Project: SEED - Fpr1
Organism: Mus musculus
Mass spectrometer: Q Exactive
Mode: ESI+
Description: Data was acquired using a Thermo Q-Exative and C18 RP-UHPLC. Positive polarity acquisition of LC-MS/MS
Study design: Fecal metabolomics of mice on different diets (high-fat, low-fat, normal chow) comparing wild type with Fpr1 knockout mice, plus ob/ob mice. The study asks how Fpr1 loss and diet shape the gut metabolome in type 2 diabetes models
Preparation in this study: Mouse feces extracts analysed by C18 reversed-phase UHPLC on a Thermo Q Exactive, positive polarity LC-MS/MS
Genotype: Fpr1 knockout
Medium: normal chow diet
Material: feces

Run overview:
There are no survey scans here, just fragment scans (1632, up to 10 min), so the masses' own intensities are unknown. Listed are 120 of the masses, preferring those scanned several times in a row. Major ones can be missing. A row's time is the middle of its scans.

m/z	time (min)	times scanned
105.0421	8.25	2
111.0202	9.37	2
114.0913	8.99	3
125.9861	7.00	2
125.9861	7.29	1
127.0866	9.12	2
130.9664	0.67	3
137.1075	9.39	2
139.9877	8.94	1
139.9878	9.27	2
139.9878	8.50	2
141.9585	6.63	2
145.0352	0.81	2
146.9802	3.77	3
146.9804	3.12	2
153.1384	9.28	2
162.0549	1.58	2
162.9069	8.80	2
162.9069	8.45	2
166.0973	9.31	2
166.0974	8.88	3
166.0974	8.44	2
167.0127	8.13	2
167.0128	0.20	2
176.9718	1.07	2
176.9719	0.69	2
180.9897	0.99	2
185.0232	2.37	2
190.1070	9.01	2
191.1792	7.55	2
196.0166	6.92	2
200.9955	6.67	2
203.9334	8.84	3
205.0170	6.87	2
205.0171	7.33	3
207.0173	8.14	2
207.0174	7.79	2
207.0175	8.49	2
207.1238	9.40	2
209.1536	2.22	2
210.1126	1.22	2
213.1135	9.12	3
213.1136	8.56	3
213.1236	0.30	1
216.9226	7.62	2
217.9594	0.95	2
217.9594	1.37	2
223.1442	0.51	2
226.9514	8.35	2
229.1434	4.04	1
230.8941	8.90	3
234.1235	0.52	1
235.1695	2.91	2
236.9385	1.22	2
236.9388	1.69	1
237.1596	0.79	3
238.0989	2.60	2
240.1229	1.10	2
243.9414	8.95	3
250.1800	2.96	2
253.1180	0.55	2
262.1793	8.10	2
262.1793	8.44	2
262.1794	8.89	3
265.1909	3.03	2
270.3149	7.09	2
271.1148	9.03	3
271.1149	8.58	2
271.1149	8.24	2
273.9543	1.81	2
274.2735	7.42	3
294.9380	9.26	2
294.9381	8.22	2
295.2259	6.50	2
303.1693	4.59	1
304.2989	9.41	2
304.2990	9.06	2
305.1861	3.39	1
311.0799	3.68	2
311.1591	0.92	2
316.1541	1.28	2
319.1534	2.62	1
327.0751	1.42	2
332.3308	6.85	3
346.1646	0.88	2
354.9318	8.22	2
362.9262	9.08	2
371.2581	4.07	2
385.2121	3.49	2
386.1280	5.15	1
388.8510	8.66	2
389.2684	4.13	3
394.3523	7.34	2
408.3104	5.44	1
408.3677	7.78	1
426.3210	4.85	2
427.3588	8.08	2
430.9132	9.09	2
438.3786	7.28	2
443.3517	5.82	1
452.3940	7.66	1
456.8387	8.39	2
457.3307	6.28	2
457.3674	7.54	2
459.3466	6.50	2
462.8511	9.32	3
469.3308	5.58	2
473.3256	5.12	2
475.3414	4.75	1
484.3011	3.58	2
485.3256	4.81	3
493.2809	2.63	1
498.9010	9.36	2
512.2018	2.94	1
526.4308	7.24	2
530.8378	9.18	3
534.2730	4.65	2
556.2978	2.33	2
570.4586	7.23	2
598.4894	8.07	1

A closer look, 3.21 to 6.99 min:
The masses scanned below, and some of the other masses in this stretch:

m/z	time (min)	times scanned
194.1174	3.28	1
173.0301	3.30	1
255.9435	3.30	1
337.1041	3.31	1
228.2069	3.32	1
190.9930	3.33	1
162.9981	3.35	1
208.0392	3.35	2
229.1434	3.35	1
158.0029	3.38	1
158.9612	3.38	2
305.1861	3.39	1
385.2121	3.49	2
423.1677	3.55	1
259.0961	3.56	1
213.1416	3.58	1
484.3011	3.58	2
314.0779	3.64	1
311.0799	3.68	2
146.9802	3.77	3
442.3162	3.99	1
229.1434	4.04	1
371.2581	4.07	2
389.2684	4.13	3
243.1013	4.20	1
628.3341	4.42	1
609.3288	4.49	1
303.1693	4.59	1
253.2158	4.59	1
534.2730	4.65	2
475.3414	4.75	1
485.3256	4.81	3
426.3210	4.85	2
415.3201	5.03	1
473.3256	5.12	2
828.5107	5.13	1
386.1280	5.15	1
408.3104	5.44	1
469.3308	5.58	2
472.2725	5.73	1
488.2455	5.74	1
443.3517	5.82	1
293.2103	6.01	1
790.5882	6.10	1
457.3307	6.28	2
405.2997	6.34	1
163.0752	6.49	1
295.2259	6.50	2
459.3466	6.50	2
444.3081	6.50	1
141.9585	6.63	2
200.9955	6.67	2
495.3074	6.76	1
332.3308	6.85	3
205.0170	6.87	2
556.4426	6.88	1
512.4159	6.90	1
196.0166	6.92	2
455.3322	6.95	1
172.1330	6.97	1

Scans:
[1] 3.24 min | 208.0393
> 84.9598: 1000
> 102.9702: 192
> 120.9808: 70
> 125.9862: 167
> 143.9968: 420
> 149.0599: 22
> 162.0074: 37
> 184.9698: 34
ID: Probably not a sample metabolite as such: calcium adduct ion, CaC7H10N3O2+. (p = 0.80)

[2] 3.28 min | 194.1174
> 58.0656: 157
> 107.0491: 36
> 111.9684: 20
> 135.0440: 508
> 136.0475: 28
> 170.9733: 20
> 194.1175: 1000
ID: Tentatively (4-carboxyphenyl)methyl-trimethylazanium, C[N+](C)(C)Cc1ccc(C(=O)O)cc1 (C11H16NO2, [M]+). (p = 0.58).
Ranked candidates for C11H16NO2 [M]+: (4-carboxyphenyl)methyl-trimethylazanium, C[N+](C)(C)Cc1ccc(C(=O)O)cc1: 0.58; (3-carboxyphenyl)methyl-trimethylazanium, C[N+](C)(C)Cc1cccc(C(=O)O)c1: 0.06; none of these: 0.36
Annotated peaks: 194.1175 C11H16NO2+ precursor; 135.0440 C8H7O2+ (C3H9N lost); 107.0491 C7H7O+ (C4H9NO lost); 58.0656 C3H8N+

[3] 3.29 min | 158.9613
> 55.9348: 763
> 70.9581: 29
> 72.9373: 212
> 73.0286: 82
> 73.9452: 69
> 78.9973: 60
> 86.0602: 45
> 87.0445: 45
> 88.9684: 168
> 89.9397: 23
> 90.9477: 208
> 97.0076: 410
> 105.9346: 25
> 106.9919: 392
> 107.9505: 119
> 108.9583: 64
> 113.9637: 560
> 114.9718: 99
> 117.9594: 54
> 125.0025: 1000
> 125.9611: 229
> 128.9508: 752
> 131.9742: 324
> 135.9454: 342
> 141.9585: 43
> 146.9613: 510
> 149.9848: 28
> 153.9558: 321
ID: Likely salt cluster ion. (p = 0.80)

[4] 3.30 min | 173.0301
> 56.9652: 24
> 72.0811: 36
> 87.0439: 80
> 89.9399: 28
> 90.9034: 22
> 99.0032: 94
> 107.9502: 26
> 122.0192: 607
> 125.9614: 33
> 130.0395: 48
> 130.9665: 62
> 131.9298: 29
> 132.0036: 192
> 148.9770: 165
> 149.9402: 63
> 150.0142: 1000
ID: Likely inorganic or metal-containing ion. This scan alone may not settle the call. (p = 0.78)

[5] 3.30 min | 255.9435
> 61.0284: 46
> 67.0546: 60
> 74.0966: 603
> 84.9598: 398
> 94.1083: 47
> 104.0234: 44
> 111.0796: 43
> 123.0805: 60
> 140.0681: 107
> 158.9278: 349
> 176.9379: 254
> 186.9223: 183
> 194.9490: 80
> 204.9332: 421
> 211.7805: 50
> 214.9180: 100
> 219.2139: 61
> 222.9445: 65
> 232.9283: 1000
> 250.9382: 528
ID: Likely inorganic or metal-containing ion. (p = 0.80)

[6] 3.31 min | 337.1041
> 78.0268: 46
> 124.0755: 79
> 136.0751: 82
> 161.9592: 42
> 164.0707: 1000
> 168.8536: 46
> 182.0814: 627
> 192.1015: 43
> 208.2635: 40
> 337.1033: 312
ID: Formula candidates: C15H17N2O7+, score 0.17. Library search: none.

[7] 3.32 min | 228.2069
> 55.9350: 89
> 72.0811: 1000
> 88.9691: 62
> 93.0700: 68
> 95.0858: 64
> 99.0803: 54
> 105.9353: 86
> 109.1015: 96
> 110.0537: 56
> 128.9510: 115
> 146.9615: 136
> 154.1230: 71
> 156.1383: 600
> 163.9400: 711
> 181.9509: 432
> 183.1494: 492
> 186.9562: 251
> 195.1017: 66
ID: Best ion formula, uncertain: C12H26N3O+. This scan alone may not settle the call. (p = 0.90).
Annotated peaks: 183.1494 C10H19N2O+ (C2H7N lost); 156.1383 C9H18NO+ (C3H8N2 lost); 154.1230 C9H16NO+ (C3H10N2 lost); 109.1015 C8H13+; 99.0803 C6H11O+; 95.0858 C7H11+; 93.0700 C7H9+; 72.0811 C4H10N+

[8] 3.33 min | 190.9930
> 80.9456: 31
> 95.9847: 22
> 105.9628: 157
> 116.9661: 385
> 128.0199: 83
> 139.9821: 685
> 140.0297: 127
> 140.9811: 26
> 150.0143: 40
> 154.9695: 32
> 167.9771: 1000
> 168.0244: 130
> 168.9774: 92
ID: Likely inorganic or metal-containing ion. (p = 0.80)

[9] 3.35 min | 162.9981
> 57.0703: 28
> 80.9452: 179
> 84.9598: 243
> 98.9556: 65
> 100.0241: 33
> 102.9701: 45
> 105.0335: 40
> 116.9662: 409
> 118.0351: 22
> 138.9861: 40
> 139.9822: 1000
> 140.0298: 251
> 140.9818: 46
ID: Likely inorganic or metal-containing ion. (p = 0.80)

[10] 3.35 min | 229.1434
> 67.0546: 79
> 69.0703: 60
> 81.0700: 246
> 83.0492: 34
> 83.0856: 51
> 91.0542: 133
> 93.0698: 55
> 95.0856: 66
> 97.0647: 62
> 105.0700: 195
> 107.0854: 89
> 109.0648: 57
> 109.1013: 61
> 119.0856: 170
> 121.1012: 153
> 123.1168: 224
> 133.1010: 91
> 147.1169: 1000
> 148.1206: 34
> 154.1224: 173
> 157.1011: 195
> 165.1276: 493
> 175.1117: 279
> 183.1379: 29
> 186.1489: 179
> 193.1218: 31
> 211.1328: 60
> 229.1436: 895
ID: Likely the lipid FA 12:2;O2 (C12H20O4, [M+H]+). (p = 0.76).
Annotated peaks: 229.1436 C12H21O4+ precursor; 211.1328 C12H19O3+ (H2O lost); 175.1117 C12H15O+ (3 H2O lost); 165.1276 C11H17O+ (CH2O2 + H2O lost); 157.1011 C12H13+; 147.1169 C11H15+; 133.1010 C10H13+; 123.1168 C9H15+; 121.1012 C9H13+; 119.0856 C9H11+; 109.1013 C8H13+; 109.0648 C7H9O+; 107.0854 C8H11+; 105.0700 C8H9+; 97.0647 C6H9O+; 95.0856 C7H11+; 93.0698 C7H9+; 91.0542 C7H7+; 83.0856 C6H11+; 81.0700 C6H9+; 69.0703 C5H9+; 67.0546 C5H7+

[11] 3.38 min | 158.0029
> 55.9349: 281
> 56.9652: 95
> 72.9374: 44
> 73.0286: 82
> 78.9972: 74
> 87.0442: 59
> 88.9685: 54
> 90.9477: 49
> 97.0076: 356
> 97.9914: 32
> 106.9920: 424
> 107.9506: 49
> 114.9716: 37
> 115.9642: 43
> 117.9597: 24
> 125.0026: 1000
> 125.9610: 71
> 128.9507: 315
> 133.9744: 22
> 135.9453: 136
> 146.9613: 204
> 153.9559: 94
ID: No formula scored well. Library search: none.

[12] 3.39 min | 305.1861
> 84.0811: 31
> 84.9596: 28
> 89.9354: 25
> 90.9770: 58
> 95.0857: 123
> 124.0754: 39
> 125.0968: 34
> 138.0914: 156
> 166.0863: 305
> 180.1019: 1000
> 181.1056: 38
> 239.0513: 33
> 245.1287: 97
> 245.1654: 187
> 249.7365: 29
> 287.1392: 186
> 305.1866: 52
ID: Best ion formula, uncertain: C17H25N2O3+. (p = 0.61).
Annotated peaks: 305.1866 C17H25N2O3+ precursor; 245.1654 C15H21N2O+ (C2H4O2 lost); 245.1287 C14H17N2O2+ (C3H8O lost); 180.1019 C10H14NO2+; 166.0863 C9H12NO2+; 138.0914 C8H12NO+; 95.0857 C7H11+

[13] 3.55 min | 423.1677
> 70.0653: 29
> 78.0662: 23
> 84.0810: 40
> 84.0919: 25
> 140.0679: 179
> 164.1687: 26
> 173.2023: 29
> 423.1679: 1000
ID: Ion formula C22H28KN2O4+; adduct and structure open. Another ion of the same compound would help confirm this.

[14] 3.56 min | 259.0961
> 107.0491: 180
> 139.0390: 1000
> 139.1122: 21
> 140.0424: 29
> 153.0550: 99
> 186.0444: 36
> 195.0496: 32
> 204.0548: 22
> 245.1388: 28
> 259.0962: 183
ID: Likely formula C15H14O4 ([M+H]+, ion C15H15O4+). (p = 0.89).
Ranked candidates for C15H14O4 [M+H]+: Apigeniflavan, Oc1ccc(C2CCc3c(O)cc(O)cc3O2)cc1: 0.13; 5'-Hydroxyequol, Oc1ccc(C2COc3cc(O)cc(O)c3C2)cc1: 0.11; none of these: 0.76
Annotated peaks: 259.0962 C15H15O4+ precursor; 153.0550 C8H9O3+; 139.0390 C7H7O3+; 107.0491 C7H7O+

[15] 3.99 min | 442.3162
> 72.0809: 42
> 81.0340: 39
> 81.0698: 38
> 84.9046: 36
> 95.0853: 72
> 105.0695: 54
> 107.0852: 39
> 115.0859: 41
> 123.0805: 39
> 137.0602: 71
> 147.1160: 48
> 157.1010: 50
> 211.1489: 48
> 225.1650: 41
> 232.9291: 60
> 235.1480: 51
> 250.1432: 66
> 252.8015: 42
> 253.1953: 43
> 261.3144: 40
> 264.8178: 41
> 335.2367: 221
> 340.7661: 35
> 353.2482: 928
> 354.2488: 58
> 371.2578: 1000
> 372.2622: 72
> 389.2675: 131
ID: Tentatively CC(CCC(=O)O)C1CCC2C3C(O)C(O)C4CC(O)CCC4(C)C3CC(O)C12C (C24H40O6, [M+NH4]+). (p = 0.66).
Ranked candidates for C24H40O6 [M+NH4]+: CC(CCC(=O)O)C1CCC2C3C(O)C(O)C4CC(O)CCC4(C)C3CC(O)C12C: 0.66; CC(CCC(=O)O)C1CCC2C3C(O)CC4(O)CC(O)CCC4(C)C3CC(O)C12C: 0.04; 2b-Hydroxycholate, CC(CCC(=O)O)C1CCC2C3C(O)CC4CC(O)C(O)CC4(C)C3CC(O)C12C: 0.03; none of these: 0.27
Annotated peaks: 389.2675 C24H37O4+ (2 H2O + NH3 lost); 371.2578 C24H35O3+; 353.2482 C24H33O2+; 235.1480 C18H19+; 211.1489 C16H19+; 157.1010 C12H13+; 147.1160 C11H15+; 137.0602 C8H9O2+; 105.0695 C8H9+; 95.0853 C7H11+

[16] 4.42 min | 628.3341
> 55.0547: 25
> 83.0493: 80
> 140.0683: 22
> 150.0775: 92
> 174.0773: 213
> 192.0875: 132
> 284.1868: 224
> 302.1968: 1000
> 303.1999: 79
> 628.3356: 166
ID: Low-mass fragments fit 150.0775 C6H8N5+, 83.0493 C5H7O+. No formula scored well. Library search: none.

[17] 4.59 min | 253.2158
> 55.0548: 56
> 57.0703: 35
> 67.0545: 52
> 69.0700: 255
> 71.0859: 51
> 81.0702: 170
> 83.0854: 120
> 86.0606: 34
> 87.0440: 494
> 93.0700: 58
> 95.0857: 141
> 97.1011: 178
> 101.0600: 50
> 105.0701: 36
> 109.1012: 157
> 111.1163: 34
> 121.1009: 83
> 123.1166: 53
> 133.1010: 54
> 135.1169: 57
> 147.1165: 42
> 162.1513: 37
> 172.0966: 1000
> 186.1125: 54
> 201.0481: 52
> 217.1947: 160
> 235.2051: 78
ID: Ion formula C16H29O2+; adduct and structure open. (p = 1.00).
Annotated peaks: 235.2051 C16H27O+ (H2O lost); 217.1947 C16H25+ (2 H2O lost); 135.1169 C10H15+; 133.1010 C10H13+; 123.1166 C9H15+; 121.1009 C9H13+; 109.1012 C8H13+; 101.0600 C5H9O2+; 97.1011 C7H13+; 95.0857 C7H11+; 93.0700 C7H9+; 87.0440 C4H7O2+; 83.0854 C6H11+; 81.0702 C6H9+; 71.0859 C5H11+; 69.0700 C5H9+; 67.0545 C5H7+; 55.0548 C4H7+

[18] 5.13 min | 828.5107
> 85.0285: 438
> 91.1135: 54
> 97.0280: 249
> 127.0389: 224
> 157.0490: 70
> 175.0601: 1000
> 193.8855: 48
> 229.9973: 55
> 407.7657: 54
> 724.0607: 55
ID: Likely formula C43H70O14 ([M+NH4]+, ion C43H74NO14+). (p = 0.86).
Annotated peaks: 175.0601 C7H11O5+; 157.0490 C7H9O4+; 127.0389 C6H7O3+; 97.0280 C5H5O2+; 85.0285 C4H5O2+

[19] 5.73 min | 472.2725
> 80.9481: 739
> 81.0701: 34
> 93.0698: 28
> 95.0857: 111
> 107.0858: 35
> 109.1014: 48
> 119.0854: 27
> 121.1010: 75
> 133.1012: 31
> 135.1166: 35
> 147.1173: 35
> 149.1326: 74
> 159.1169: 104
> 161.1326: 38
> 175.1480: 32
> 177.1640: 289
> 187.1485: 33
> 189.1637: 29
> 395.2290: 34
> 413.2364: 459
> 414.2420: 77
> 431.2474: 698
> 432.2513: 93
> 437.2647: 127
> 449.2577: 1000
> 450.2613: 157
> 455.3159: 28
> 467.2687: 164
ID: Low-mass fragments fit 159.1169 C12H15+, 149.1326 C11H17+, 121.1010 C9H13+, 95.0857 C7H11+. No formula scored well. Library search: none.

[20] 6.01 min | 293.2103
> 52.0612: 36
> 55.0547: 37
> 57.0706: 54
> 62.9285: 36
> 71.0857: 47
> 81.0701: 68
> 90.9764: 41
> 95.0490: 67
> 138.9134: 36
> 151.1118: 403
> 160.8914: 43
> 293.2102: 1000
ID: Best ion formula, uncertain: C18H29O3+. (p = 0.71).
Ranked candidates for C18H28O3 [M+H]+: 3-(3-hydroxy-1-adamantyl)pentan-3-yl prop-2-enoate, C=CC(=O)OC(CC)(CC)C12CC3CC(CC(O)(C3)C1)C2: 0.07; C=C(C)C(=O)OC12CC3CC(C1)CC(OC(C)(C)C)(C3)C2: 0.03; none of these: 0.90
Annotated peaks: 293.2102 C18H29O3+ precursor; 151.1118 C10H15O+; 95.0490 C6H7O+; 81.0701 C6H9+; 71.0857 C5H11+; 57.0706 C4H9+; 55.0547 C4H7+

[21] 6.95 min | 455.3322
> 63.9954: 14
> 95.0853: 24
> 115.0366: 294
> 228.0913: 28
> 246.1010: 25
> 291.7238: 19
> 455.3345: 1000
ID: Best ion formula, uncertain: C24H48NaO6+. This scan alone may not settle the call. (p = 0.84).
Annotated peaks: 455.3345 C24H48NaO6+ precursor; 115.0366 C3H8NaO3+; 95.0853 C7H11+

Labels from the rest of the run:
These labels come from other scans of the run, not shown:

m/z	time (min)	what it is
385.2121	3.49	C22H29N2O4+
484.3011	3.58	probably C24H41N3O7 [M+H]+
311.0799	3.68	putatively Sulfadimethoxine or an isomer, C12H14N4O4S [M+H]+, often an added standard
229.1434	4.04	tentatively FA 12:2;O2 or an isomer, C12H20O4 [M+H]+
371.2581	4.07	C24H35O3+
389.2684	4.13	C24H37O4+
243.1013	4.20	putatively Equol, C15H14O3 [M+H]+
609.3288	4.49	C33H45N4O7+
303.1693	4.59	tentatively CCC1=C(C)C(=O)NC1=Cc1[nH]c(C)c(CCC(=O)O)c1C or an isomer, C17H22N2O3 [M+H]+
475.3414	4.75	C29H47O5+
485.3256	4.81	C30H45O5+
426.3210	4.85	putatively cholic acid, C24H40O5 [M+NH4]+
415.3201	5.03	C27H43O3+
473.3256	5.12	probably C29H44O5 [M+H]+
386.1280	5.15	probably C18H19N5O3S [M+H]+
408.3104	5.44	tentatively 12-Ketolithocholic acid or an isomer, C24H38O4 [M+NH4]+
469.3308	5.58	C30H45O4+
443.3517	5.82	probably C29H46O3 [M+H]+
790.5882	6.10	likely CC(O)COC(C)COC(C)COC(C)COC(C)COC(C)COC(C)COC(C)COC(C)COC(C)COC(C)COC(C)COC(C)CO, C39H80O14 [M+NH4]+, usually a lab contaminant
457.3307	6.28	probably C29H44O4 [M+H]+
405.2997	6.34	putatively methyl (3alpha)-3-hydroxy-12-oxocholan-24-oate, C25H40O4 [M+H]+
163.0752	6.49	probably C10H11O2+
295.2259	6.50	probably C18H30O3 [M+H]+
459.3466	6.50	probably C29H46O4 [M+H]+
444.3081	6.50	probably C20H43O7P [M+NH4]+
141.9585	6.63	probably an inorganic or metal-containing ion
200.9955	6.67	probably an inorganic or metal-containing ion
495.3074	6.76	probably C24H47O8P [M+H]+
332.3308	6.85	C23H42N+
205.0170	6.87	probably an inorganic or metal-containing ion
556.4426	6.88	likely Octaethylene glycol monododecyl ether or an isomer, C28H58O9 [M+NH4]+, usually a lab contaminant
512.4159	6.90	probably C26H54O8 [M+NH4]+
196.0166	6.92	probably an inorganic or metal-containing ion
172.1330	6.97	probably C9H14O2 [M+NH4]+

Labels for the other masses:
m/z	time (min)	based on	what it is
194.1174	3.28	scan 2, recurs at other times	tentatively (4-carboxyphenyl)methyl-trimethylazanium, C11H16NO2 [M]+, usually a lab contaminant (perhaps background, or a peak's tail)
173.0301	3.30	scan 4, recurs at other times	probably an inorganic or metal-containing ion (perhaps background, or a peak's tail)
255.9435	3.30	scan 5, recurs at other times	probably an inorganic or metal-containing ion (perhaps background, or a peak's tail)
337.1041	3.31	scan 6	no label
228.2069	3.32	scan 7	tentatively C12H26N3O+
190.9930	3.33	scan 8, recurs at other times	probably an inorganic or metal-containing ion (perhaps background, or a peak's tail)
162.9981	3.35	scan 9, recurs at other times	probably an inorganic or metal-containing ion (perhaps background, or a peak's tail)
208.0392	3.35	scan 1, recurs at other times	probably a calcium adduct ion (perhaps background, or a peak's tail)
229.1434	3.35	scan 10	likely FA 12:2;O2, C12H20O4 [M+H]+
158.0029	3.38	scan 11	no label
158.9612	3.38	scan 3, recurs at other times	probably a salt cluster ion (perhaps background, or a peak's tail)
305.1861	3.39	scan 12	tentatively C17H25N2O3+
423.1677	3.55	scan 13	probably C22H28KN2O4+
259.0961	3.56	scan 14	probably C15H14O4 [M+H]+
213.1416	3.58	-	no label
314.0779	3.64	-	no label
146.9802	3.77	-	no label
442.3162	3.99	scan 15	tentatively CC(CCC(=O)O)C1CCC2C3C(O)C(O)C4CC(O)CCC4(C)C3CC(O)C12C, C24H40O6 [M+NH4]+
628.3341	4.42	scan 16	no label
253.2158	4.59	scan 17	C16H29O2+
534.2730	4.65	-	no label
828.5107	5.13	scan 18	probably C43H70O14 [M+NH4]+
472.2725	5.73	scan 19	no label
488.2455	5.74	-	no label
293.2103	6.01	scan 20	tentatively C18H29O3+
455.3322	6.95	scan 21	tentatively C24H48NaO6+